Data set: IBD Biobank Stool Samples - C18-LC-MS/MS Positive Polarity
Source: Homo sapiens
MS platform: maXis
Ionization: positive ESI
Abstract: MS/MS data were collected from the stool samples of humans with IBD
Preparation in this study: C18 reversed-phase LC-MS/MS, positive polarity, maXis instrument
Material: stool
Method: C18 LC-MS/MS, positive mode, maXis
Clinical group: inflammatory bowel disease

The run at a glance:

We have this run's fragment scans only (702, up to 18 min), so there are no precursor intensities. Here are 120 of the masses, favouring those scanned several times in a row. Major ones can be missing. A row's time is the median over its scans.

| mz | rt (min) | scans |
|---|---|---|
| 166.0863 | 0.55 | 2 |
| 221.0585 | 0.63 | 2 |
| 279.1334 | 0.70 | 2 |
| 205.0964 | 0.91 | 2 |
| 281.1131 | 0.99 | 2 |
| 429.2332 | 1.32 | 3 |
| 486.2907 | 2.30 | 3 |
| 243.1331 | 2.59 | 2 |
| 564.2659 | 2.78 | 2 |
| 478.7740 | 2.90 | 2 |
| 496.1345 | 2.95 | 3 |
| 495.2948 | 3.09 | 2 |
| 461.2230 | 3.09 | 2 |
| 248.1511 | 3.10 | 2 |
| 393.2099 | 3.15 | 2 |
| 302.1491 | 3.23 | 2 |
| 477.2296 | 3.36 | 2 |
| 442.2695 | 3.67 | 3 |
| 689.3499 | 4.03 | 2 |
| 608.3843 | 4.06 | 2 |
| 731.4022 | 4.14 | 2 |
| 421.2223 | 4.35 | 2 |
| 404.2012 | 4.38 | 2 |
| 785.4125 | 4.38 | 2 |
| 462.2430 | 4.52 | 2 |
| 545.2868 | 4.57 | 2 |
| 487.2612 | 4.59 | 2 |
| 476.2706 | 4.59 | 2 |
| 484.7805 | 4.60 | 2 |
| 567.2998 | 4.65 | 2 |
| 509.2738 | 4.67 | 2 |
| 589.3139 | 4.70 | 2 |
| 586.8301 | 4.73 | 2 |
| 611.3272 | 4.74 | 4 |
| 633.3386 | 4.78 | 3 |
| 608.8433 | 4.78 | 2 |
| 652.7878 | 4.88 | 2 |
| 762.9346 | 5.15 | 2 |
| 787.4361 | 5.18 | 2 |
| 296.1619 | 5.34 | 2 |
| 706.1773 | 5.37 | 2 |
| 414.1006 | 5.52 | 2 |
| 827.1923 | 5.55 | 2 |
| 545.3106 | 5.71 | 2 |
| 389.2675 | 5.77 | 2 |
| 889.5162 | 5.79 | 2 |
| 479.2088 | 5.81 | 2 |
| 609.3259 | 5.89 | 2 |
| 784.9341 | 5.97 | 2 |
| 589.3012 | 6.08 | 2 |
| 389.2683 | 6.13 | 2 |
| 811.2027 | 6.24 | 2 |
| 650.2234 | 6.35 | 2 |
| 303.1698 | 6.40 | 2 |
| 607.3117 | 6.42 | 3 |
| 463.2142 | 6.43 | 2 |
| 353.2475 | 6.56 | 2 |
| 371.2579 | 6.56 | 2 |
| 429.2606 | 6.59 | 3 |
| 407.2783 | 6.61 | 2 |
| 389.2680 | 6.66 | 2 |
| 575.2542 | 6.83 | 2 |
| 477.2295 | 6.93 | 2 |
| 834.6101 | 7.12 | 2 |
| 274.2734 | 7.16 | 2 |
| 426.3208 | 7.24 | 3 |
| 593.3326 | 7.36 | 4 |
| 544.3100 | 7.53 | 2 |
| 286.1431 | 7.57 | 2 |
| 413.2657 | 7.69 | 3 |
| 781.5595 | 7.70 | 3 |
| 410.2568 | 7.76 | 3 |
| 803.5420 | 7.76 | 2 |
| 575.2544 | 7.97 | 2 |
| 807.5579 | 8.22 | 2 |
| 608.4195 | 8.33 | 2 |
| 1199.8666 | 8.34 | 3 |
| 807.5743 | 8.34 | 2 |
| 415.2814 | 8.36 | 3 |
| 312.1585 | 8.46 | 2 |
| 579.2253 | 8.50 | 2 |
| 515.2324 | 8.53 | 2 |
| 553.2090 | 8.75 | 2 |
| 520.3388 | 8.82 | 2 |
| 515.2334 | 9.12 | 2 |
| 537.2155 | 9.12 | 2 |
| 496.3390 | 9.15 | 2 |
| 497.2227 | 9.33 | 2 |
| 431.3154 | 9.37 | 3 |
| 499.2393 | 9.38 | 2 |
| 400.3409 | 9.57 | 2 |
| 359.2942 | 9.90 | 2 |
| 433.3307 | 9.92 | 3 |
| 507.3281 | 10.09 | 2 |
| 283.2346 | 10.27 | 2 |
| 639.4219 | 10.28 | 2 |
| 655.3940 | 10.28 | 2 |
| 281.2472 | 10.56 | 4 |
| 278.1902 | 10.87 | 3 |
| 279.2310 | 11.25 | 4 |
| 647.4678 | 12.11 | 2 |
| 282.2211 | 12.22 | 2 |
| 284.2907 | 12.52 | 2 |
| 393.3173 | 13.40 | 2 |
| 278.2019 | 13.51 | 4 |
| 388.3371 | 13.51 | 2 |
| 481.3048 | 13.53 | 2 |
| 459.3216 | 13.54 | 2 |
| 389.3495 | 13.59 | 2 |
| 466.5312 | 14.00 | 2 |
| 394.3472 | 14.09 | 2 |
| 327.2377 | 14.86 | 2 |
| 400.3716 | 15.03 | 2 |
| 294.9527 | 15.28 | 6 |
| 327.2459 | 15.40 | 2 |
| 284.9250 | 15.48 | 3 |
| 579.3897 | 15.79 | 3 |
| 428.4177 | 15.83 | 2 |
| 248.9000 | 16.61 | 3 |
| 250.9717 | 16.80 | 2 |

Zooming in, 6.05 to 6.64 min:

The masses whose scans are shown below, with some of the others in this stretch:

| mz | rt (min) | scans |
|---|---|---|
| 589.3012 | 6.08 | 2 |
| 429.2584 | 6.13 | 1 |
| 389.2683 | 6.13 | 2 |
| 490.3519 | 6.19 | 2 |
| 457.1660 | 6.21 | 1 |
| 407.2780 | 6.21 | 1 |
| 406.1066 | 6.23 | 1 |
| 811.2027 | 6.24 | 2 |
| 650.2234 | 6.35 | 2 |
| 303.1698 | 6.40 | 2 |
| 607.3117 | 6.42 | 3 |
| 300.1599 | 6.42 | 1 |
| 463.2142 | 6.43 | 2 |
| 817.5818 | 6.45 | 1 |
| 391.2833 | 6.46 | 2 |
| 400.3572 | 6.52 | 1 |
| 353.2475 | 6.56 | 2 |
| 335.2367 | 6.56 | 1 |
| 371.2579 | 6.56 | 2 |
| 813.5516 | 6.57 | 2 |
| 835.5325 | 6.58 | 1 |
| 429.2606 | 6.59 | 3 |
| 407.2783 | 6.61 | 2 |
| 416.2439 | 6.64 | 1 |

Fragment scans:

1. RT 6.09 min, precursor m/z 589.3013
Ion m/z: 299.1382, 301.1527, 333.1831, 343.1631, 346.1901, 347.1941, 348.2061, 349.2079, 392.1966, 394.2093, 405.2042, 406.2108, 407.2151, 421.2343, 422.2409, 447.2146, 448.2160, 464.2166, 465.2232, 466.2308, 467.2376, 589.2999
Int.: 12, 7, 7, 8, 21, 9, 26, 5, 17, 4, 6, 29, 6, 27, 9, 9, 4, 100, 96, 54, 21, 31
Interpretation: C33H41N4O6+; most likely C33H40N4O6 as [M+H]+. No structure assigned. Class: Tetrapyrroles and derivatives.
Peak formulas, by exact mass: 299.1382 C17H19N2O3+; 301.1527 C17H21N2O3+; 333.1831 C23H25O2+; 343.1631 C19H23N2O4+; 346.1901 C22H24N3O+; 348.2061 C22H26N3O+; 392.1966 C23H26N3O3+; 405.2042 C26H29O4+; 406.2108 C24H28N3O3+; 422.2409 C25H32N3O3+; 447.2146 C28H31O5+; 464.2166 C26H30N3O5+; 465.2232 C28H33O6+; 466.2308 C26H32N3O5+; 467.2376 C26H33N3O5+•; 589.2999 C33H41N4O6+ (precursor)
Structure candidates for C33H40N4O6 [M+H]+, most likely first: CC=C1C(=CC2=NC(=Cc3[nH]c(CC4NC(=O)C(CC)=C4C)c(C)c3CCC(=O)O)C(CCC(=O)O)=C2C)NC(=O)C1C (in silico): 0.13; other: 0.87

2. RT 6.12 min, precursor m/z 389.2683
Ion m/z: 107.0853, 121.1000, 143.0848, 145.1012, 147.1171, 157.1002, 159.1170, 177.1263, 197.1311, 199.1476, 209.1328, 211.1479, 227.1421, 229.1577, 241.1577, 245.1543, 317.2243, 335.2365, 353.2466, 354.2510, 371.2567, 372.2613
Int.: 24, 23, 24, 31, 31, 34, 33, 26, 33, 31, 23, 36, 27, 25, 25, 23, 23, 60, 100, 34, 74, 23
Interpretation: Ion formula C24H37O4+; adduct and structure open. Class: Steroids and steroid derivatives.
Peak formulas, by exact mass: 107.0853 C8H11+; 121.1000 C9H13+; 143.0848 C11H11+; 145.1012 C11H13+; 147.1171 C11H15+; 157.1002 C12H13+; 159.1170 C12H15+; 177.1263 C12H17O+; 197.1311 C15H17+; 199.1476 C15H19+; 209.1328 C16H17+; 211.1479 C16H19+; 227.1421 C16H19O+; 229.1577 C16H21O+; 241.1577 C17H21O+; 317.2243 C24H29+; 335.2365 C24H31O+ loss of 3 H2O; 353.2466 C24H33O2+ loss of 2 H2O; 371.2567 C24H35O3+ loss of H2O

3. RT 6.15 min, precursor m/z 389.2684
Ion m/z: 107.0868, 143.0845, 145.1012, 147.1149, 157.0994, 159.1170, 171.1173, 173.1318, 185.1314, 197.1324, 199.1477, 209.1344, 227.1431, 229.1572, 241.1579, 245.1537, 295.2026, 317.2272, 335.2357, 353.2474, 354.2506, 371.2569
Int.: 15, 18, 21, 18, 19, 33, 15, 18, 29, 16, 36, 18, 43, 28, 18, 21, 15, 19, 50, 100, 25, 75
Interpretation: C24H37O4+; most likely C24H36O4 as [M+H]+. No structure assigned. Class: Steroids and steroid derivatives.
Peak formulas, by exact mass: 143.0845 C11H11+; 145.1012 C11H13+; 159.1170 C12H15+; 173.1318 C13H17+; 185.1314 C14H17+; 197.1324 C15H17+; 199.1477 C15H19+; 227.1431 C16H19O+; 229.1572 C16H21O+; 241.1579 C17H21O+; 245.1537 C16H21O2+; 317.2272 C24H29+; 335.2357 C24H31O+ loss of 3 H2O; 353.2474 C24H33O2+ loss of 2 H2O; 371.2569 C24H35O3+ loss of H2O
Structure candidates, most likely first: 3,12-Diketocholanic acid, CC(CCC(=O)O)C1CCC2C3CCC4CC(=O)CCC4(C)C3CC(=O)C12C as [M+H]+: 0.25; 7-Ketodeoxycholic acid, CC(CCC(=O)O)C1CCC2C3C(=O)CC4CC(O)CCC4(C)C3CC(O)C12C as [M+H-H2O]+: 0.07; 3,6-Diketocholanic acid, CC(CCC(=O)O)C1CCC2C3CC(=O)C4CC(=O)CCC4(C)C3CCC12C as [M+H]+: 0.04; other: 0.64

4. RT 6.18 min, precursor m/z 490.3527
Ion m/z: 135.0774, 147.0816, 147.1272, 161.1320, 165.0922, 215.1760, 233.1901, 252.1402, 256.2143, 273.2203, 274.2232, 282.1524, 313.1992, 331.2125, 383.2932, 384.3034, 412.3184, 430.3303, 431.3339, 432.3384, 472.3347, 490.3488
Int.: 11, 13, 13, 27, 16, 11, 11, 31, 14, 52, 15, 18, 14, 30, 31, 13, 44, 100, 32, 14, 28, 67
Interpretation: Ion formula C29H48NO5+; adduct and structure open. Class: Steroids and steroid derivatives.
Peak formulas, by exact mass: 161.1320 C12H17+; 233.1901 C16H25O+; 273.2203 C19H29O+; 313.1992 C17H29O5+; 331.2125 C20H29NO3+•; 383.2932 C26H39O2+; 412.3184 C27H42NO2+ loss of C2H6O3; 430.3303 C27H44NO3+ loss of C2H4O2; 490.3488 C29H48NO5+ (precursor)

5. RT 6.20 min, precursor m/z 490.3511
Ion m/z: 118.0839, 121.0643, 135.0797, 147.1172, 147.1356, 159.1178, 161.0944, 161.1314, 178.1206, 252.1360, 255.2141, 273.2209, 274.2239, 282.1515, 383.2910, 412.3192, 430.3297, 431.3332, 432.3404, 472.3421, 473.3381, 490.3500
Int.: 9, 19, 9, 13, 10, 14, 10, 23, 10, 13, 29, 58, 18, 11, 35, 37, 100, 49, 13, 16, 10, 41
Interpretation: C29H48NO5+; most likely C29H47NO5 as [M+H]+. No structure assigned. Class: Steroids and steroid derivatives.
Peak formulas, by exact mass: 121.0643 C8H9O+; 135.0797 C9H11O+; 147.1172 C11H15+; 161.1314 C12H17+; 252.1360 C17H18NO+; 273.2209 C19H29O+; 383.2910 C26H39O2+; 412.3192 C27H42NO2+ loss of C2H6O3; 430.3297 C27H44NO3+ loss of C2H4O2; 472.3421 C29H46NO4+ loss of H2O; 490.3500 C29H48NO5+ (precursor)
Structure candidates for C29H47NO5 [M+H]+, most likely first: CC(=O)OC1CC(CO)CNC12OC1CC3C4CCC5CC(O)CCC5(C)C4CCC3(C)C1C2C (in silico): 0.15; CC(=O)OC1CCC2(C)C(CCC3C2CCC2(C)C3CC3OC4(NCC(CO)CC4O)C(C)C32)C1 (in silico): 0.03; other: 0.82

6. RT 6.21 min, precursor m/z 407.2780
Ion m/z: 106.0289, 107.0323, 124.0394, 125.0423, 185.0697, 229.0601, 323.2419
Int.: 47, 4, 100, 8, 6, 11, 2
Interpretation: Ion formula probably C24H39O5+. Another ion of the same compound would help confirm this. Much of the strong signal is not assigned to this ion.

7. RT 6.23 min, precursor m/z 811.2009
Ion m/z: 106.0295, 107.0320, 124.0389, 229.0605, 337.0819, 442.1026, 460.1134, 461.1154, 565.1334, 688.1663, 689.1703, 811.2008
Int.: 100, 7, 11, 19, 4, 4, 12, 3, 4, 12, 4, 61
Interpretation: Ion formula C42H31N6O12+; adduct and structure open.

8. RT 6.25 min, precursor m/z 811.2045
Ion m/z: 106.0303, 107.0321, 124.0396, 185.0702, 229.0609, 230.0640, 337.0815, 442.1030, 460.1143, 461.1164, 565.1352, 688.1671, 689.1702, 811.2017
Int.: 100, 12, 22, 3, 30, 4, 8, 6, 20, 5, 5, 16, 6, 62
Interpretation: Ion formula C42H31N6O12+; adduct and structure open.

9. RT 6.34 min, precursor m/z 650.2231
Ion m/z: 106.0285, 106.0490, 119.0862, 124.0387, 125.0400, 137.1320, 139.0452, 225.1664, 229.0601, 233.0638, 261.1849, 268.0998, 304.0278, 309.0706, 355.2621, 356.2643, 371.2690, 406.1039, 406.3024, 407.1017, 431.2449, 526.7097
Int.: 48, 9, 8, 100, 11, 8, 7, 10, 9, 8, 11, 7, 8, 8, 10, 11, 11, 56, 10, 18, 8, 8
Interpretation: Ion formula probably C34H36NO12+.
Peak formulas, by exact mass: 106.0285 C6H4NO+; 106.0490 C3H8NO3+; 124.0387 C6H6NO2+; 137.1320 C10H17+; 233.0638 C9H13O7+; 261.1849 C17H25O2+; 304.0278 C10H10NO10+; 406.1039 C23H18O7+•
Structure candidates for C34H35NO12 [M+H]+, most likely first: CC12CC3OC(=O)C1COC14OC5(C2C1=O)C(O)(CCC1C4CC(O)C2(OC(=O)c4cccnc4)CC=CC(=O)C12C)C(=O)OC35C: 0.22; other: 0.78

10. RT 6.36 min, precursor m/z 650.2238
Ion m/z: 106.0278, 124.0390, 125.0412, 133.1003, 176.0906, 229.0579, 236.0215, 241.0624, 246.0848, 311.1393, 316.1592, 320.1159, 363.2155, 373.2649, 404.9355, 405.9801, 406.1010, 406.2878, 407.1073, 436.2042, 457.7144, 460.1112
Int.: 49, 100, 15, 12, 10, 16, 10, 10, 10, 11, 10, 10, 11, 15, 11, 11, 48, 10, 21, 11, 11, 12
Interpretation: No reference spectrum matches. Formula: undetermined. Fragments with one fitting formula: 133.1003 C10H13+, 124.0390 C6H6NO2+.

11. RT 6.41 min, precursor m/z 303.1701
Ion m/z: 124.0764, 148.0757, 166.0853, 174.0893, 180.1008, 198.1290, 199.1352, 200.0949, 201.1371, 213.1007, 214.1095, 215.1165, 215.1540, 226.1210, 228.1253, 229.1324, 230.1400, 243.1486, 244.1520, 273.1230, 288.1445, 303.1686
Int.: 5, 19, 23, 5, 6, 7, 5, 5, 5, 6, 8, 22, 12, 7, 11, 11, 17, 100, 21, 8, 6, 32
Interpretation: [M+H]+ of C17H22N2O3; a weak lead is CCC1=C(C)C(=O)NC1=Cc1[nH]c(C)c(CCC(=O)O)c1C or something close to it. Class: Tetrapyrroles and derivatives.
Peak formulas, by exact mass: 148.0757 C9H10NO+; 166.0853 C9H12NO2+; 180.1008 C10H14NO2+; 201.1371 C13H17N2+; 213.1007 C13H13N2O+ loss of C4H10O2; 215.1165 C13H15N2O+ loss of C4H8O2; 215.1540 C14H19N2+ loss of C3H4O3; 226.1210 C15H16NO+ loss of C2H7NO2; 228.1253 C14H16N2O+•; 229.1324 C14H17N2O+ loss of C3H6O2; 230.1400 C14H18N2O+•; 243.1486 C15H19N2O+ loss of C2H4O2; 273.1230 C15H17N2O3+ loss of C2H6; 303.1686 C17H23N2O3+ (precursor)
Structure candidates for C17H22N2O3 [M+H]+, most likely first: CCC1=C(C)C(=O)NC1=Cc1[nH]c(C)c(CCC(=O)O)c1C: 0.10; CCC1=C(CC)C(=Cc2[nH]cc(CCC(=O)O)c2C)NC1=O: 0.04; CCC1=C(C)C(=O)NC1=Cc1cc(C)c(CCCC(=O)O)[nH]1: 0.03; other: 0.83

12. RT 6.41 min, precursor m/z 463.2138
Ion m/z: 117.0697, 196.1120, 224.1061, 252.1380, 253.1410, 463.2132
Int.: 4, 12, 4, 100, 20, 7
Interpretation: [M+H]+ of C28H31ClN2O2: desmethyl loperamide, CNC(=O)C(CCN1CCC(O)(c2ccc(Cl)cc2)CC1)(c1ccccc1)c1ccccc1. Class: Benzene and substituted derivatives.
Peak formulas, by exact mass: 117.0697 C9H9+; 196.1120 C14H14N+; 252.1380 C17H18NO+ (piece *CCC(C(=O)NC)(c1ccccc1)c1ccccc1); 463.2132 C28H32ClN2O2+ (precursor)
Structure candidates for C28H31ClN2O2 [M+H]+, most likely first: desmethyl loperamide, CNC(=O)C(CCN1CCC(O)(c2ccc(Cl)cc2)CC1)(c1ccccc1)c1ccccc1: 0.99; other: 0.01

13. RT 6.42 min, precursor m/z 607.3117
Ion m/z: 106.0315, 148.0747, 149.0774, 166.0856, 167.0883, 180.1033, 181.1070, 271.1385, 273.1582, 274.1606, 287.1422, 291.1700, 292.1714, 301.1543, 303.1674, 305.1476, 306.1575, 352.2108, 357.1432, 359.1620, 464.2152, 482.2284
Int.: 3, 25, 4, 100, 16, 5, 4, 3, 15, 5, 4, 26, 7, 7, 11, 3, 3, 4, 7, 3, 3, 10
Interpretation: C33H43N4O7+; most likely C33H42N4O7 as [M+H]+. No structure assigned. Class: Tetrapyrroles and derivatives.
Peak formulas, by exact mass: 148.0747 C9H10NO+; 166.0856 C9H12NO2+; 273.1582 C16H21N2O2+; 291.1700 C16H23N2O3+; 301.1543 C17H21N2O3+; 357.1432 C19H21N2O5+

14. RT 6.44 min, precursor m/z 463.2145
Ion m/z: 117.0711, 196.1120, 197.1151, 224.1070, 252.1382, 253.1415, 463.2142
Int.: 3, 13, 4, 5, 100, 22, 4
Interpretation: [M+H]+ of C28H31ClN2O2: desmethyl loperamide, CNC(=O)C(CCN1CCC(O)(c2ccc(Cl)cc2)CC1)(c1ccccc1)c1ccccc1. Class: Benzene and substituted derivatives.
Peak formulas, by exact mass: 196.1120 C14H14N+; 224.1070 C15H14NO+ (piece *C(C(=O)NC)(c1ccccc1)c1ccccc1); 252.1382 C17H18NO+ (piece *CCC(C(=O)NC)(c1ccccc1)c1ccccc1); 463.2142 C28H32ClN2O2+ (precursor)
Structure candidates for C28H31ClN2O2 [M+H]+, most likely first: desmethyl loperamide, CNC(=O)C(CCN1CCC(O)(c2ccc(Cl)cc2)CC1)(c1ccccc1)c1ccccc1: 0.99; other: 0.01

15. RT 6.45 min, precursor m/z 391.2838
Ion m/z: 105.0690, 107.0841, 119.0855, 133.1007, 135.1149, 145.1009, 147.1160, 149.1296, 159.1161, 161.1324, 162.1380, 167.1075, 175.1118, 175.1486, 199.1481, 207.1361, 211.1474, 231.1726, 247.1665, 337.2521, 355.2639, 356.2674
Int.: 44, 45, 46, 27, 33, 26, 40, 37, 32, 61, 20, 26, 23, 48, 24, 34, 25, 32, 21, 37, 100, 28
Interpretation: Ion formula C24H39O4+; adduct and structure open.
Peak formulas, by exact mass: 105.0690 C8H9+; 119.0855 C9H11+; 133.1007 C10H13+; 145.1009 C11H13+; 147.1160 C11H15+; 159.1161 C12H15+; 161.1324 C12H17+; 175.1118 C12H15O+; 199.1481 C15H19+; 207.1361 C13H19O2+; 211.1474 C16H19+; 231.1726 C16H23O+; 337.2521 C24H33O+ loss of 3 H2O; 355.2639 C24H35O2+ loss of 2 H2O
Structure candidates, most likely first: 3a,7k-chenodeoxy-cholic-acid, CC(CCC(=O)O)C1CCC2C3C(=O)CC4CC(O)CCC4(C)C3CCC12C as [M+H]+: 0.06; cholic acid, CC(CCC(=O)O)C1CCC2C3C(O)CC4CC(O)CCC4(C)C3CC(O)C12C as [M+H-H2O]+: 0.05; other: 0.89

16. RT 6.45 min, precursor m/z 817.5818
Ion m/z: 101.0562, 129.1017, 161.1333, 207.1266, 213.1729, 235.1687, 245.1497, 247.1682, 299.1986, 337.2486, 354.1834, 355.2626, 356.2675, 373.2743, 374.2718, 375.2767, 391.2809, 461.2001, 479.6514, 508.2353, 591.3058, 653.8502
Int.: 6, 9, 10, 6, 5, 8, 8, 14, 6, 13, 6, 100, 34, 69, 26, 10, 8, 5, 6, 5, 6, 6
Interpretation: Ion formula C48H81O10+; adduct and structure open.
Peak formulas, by exact mass: 235.1687 C15H23O2+; 247.1682 C16H23O2+; 299.1986 C20H27O2+; 355.2626 C24H35O2+; 373.2743 C24H37O3+; 391.2809 C24H39O4+

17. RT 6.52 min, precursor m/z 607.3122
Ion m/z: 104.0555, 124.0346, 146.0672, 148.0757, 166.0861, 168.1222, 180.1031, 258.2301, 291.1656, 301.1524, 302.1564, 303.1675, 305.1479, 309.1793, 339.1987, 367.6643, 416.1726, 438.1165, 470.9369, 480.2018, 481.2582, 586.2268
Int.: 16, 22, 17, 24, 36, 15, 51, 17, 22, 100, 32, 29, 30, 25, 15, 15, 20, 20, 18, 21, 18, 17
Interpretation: Ion formula probably C33H43N4O7+. Class: Tetrapyrroles and derivatives.
Peak formulas, by exact mass: 148.0757 C9H10NO+; 166.0861 C9H12NO2+; 291.1656 C11H23N4O5+; 301.1524 C17H21N2O3+; 303.1675 C17H23N2O3+; 305.1479 C16H21N2O4+; 309.1793 C16H25N2O4+; 416.1726 C25H24N2O4+•; 438.1165 C21H18N4O7+•; 480.2018 C27H30NO7+

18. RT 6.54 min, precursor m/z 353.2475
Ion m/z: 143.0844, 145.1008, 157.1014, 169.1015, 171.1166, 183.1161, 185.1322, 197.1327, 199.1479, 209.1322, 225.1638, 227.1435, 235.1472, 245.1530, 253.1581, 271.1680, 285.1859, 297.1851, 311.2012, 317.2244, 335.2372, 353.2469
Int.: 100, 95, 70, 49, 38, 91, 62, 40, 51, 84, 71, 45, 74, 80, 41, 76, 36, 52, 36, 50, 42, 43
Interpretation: Ion formula C24H33O2+; adduct and structure open. Class: Steroids and steroid derivatives. May be an in-source fragment.
Peak formulas, by exact mass: 143.0844 C11H11+; 145.1008 C11H13+; 157.1014 C12H13+; 169.1015 C13H13+; 171.1166 C13H15+; 183.1161 C14H15+; 185.1322 C14H17+; 197.1327 C15H17+; 199.1479 C15H19+; 209.1322 C16H17+; 225.1638 C17H21+; 227.1435 C16H19O+; 235.1472 C18H19+; 245.1530 C16H21O2+; 253.1581 C18H21O+; 271.1680 C18H23O2+ loss of C6H10; 297.1851 C20H25O2+ loss of C4H8; 311.2012 C21H27O2+ loss of C3H6; 317.2244 C24H29+ loss of 2 H2O; 335.2372 C24H31O+ loss of H2O; 353.2469 C24H33O2+ (precursor)

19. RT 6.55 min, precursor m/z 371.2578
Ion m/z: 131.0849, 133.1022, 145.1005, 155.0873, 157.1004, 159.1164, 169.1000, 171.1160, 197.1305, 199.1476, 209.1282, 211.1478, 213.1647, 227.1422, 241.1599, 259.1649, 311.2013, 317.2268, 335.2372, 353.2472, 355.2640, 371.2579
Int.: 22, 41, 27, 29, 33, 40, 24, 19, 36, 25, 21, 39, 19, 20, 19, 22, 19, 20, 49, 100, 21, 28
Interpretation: Ion formula C24H35O3+; adduct and structure open. May be an in-source fragment.
Peak formulas, by exact mass: 131.0849 C10H11+; 145.1005 C11H13+; 157.1004 C12H13+; 159.1164 C12H15+; 169.1000 C13H13+; 171.1160 C13H15+; 199.1476 C15H19+; 211.1478 C16H19+; 227.1422 C16H19O+; 311.2013 C21H27O2+ loss of C3H8O; 317.2268 C24H29+ loss of 3 H2O; 335.2372 C24H31O+ loss of 2 H2O; 353.2472 C24H33O2+ loss of H2O; 371.2579 C24H35O3+ (precursor)

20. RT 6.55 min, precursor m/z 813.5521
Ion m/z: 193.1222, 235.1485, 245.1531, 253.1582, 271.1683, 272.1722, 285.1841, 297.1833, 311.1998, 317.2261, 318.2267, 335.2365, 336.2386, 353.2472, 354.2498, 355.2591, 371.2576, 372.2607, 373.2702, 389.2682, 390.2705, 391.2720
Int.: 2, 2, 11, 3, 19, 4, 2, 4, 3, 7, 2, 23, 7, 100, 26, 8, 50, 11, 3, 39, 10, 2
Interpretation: Ion formula C48H77O10+; adduct and structure open. Class: Steroids and steroid derivatives.
Peak formulas, by exact mass: 245.1531 C16H21O2+; 271.1683 C18H23O2+; 297.1833 C20H25O2+; 317.2261 C24H29+; 335.2365 C24H31O+; 353.2472 C24H33O2+; 371.2576 C24H35O3+; 389.2682 C24H37O4+

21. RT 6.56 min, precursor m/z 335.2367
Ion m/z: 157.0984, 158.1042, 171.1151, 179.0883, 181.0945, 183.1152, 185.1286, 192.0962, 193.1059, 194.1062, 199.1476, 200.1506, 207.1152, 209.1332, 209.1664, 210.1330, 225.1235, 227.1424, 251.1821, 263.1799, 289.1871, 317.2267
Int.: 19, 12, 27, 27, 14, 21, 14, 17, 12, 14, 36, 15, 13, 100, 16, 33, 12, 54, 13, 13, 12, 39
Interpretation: Ion formula C24H31O+; adduct and structure open. May be an in-source fragment.

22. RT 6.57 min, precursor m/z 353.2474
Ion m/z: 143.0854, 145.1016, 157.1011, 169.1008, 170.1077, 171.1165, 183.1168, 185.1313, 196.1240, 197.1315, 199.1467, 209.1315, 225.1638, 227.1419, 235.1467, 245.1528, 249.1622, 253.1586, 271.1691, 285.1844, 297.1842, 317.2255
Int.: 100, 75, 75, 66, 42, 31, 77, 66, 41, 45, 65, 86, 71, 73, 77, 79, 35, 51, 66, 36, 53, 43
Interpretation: Ion formula C24H33O2+; adduct and structure open. Class: Steroids and steroid derivatives. May be an in-source fragment.
Peak formulas, by exact mass: 143.0854 C11H11+; 145.1016 C11H13+; 157.1011 C12H13+; 169.1008 C13H13+; 170.1077 C13H14+•; 171.1165 C13H15+; 183.1168 C14H15+; 185.1313 C14H17+; 196.1240 C15H16+•; 197.1315 C15H17+; 199.1467 C15H19+; 209.1315 C16H17+; 225.1638 C17H21+; 227.1419 C16H19O+; 235.1467 C18H19+; 245.1528 C16H21O2+; 249.1622 C19H21+; 253.1586 C18H21O+; 271.1691 C18H23O2+ loss of C6H10; 285.1844 C19H25O2+ loss of C5H8; 297.1842 C20H25O2+ loss of C4H8; 317.2255 C24H29+ loss of 2 H2O

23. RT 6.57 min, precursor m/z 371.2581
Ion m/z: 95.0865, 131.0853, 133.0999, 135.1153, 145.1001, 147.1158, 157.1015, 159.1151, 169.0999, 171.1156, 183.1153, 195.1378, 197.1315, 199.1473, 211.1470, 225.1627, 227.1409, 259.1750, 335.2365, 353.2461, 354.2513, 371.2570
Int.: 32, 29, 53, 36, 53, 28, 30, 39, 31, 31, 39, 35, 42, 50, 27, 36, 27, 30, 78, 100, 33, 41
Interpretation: Ion formula C24H35O3+; adduct and structure open. Class: Steroids and steroid derivatives. May be an in-source fragment.
Peak formulas, by exact mass: 131.0853 C10H11+; 133.0999 C10H13+; 145.1001 C11H13+; 147.1158 C11H15+; 157.1015 C12H13+; 169.0999 C13H13+; 171.1156 C13H15+; 183.1153 C14H15+; 195.1378 C12H19O2+; 197.1315 C15H17+; 199.1473 C15H19+; 211.1470 C16H19+; 225.1627 C17H21+; 227.1409 C16H19O+; 335.2365 C24H31O+ loss of 2 H2O; 353.2461 C24H33O2+ loss of H2O; 371.2570 C24H35O3+ (precursor)

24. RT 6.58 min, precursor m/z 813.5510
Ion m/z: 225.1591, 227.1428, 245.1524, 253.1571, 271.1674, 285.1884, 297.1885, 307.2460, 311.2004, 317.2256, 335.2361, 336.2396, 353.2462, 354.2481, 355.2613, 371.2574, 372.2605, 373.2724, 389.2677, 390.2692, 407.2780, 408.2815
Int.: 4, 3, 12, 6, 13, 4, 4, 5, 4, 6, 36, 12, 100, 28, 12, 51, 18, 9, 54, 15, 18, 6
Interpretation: Ion formula C48H77O10+; adduct and structure open. Class: Steroids and steroid derivatives.
Peak formulas, by exact mass: 245.1524 C16H21O2+; 253.1571 C18H21O+; 271.1674 C18H23O2+; 307.2460 C16H35O5+; 317.2256 C24H29+; 335.2361 C24H31O+; 353.2462 C24H33O2+; 355.2613 C24H35O2+; 371.2574 C24H35O3+; 373.2724 C24H37O3+; 389.2677 C24H37O4+; 407.2780 C24H39O5+

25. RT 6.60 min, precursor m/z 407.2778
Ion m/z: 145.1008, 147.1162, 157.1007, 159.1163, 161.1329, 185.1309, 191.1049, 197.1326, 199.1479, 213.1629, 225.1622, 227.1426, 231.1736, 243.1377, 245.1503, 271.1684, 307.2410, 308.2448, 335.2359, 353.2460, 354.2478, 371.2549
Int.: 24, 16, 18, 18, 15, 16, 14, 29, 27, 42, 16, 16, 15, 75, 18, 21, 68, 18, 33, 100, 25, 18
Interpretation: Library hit: 3-alpha-7-beta-12-keto; C24H38O5; [M+H]+; CC(CCC(=O)O)C1CCC2C3C(O)CC4CC(O)CCC4(C)C3CC(=O)C12C. Isomers are not excluded.
Peak formulas, by exact mass: 145.1008 C11H13+; 147.1162 C11H15+; 157.1007 C12H13+; 159.1163 C12H15+; 161.1329 C12H17+; 185.1309 C14H17+; 197.1326 C15H17+; 199.1479 C15H19+; 213.1629 C16H21+; 231.1736 C16H23O+; 307.2410 C23H31+; 335.2359 C24H31O+; 353.2460 C24H33O2+ loss of 3 H2O; 371.2549 C24H35O3+ loss of 2 H2O

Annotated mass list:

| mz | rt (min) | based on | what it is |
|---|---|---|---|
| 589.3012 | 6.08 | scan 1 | probably C33H40N4O6 [M+H]+ |
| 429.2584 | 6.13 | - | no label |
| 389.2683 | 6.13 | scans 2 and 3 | probably C24H36O4 [M+H]+ |
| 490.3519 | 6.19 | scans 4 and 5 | probably C29H47NO5 [M+H]+ |
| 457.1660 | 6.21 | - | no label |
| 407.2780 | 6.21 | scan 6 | tentatively C24H39O5+ (the spectrum may be mixed) |
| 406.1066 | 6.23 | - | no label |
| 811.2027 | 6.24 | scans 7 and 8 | probably C42H31N6O12+ |
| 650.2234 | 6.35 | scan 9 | tentatively C34H36NO12+ |
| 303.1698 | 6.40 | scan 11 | tentatively CCC1=C(C)C(=O)NC1=Cc1[nH]c(C)c(CCC(=O)O)c1C or an isomer, C17H22N2O3 [M+H]+ |
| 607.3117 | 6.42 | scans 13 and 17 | probably C33H42N4O7 [M+H]+ |
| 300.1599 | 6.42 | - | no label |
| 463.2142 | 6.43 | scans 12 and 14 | desmethyl loperamide, C28H31ClN2O2 [M+H]+ |
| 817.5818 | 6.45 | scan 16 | C48H81O10+ |
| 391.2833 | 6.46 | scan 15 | C24H39O4+ |
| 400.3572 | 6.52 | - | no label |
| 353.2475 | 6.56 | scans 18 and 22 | C24H33O2+ |
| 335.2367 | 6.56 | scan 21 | probably C24H31O+ |
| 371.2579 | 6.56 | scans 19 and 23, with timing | probably [M+H-2H2O]+ of the molecule that gives 407.2783 (putatively 3-alpha-7-beta-12-keto) |
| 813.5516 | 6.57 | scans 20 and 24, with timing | probably [2M+H]+ of the molecule that gives 407.2783 (putatively 3-alpha-7-beta-12-keto) |
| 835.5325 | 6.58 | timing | probably [2M+Na]+ of the molecule that gives 407.2783 (putatively 3-alpha-7-beta-12-keto) |
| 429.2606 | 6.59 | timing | probably [M+Na]+ of the molecule that gives 407.2783 (putatively 3-alpha-7-beta-12-keto) |
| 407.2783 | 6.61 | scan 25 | putatively 3-alpha-7-beta-12-keto, C24H38O5 [M+H]+ |
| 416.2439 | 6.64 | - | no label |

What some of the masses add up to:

- At 6.61 min, 5 masses probably come from one molecule, putatively 3-alpha-7-beta-12-keto (C24H38O5): 407.2783 [M+H]+, 429.2606 [M+Na]+, 371.2579 [M+H-2H2O]+, 813.5516 [2M+H]+ and 835.5325 [2M+Na]+.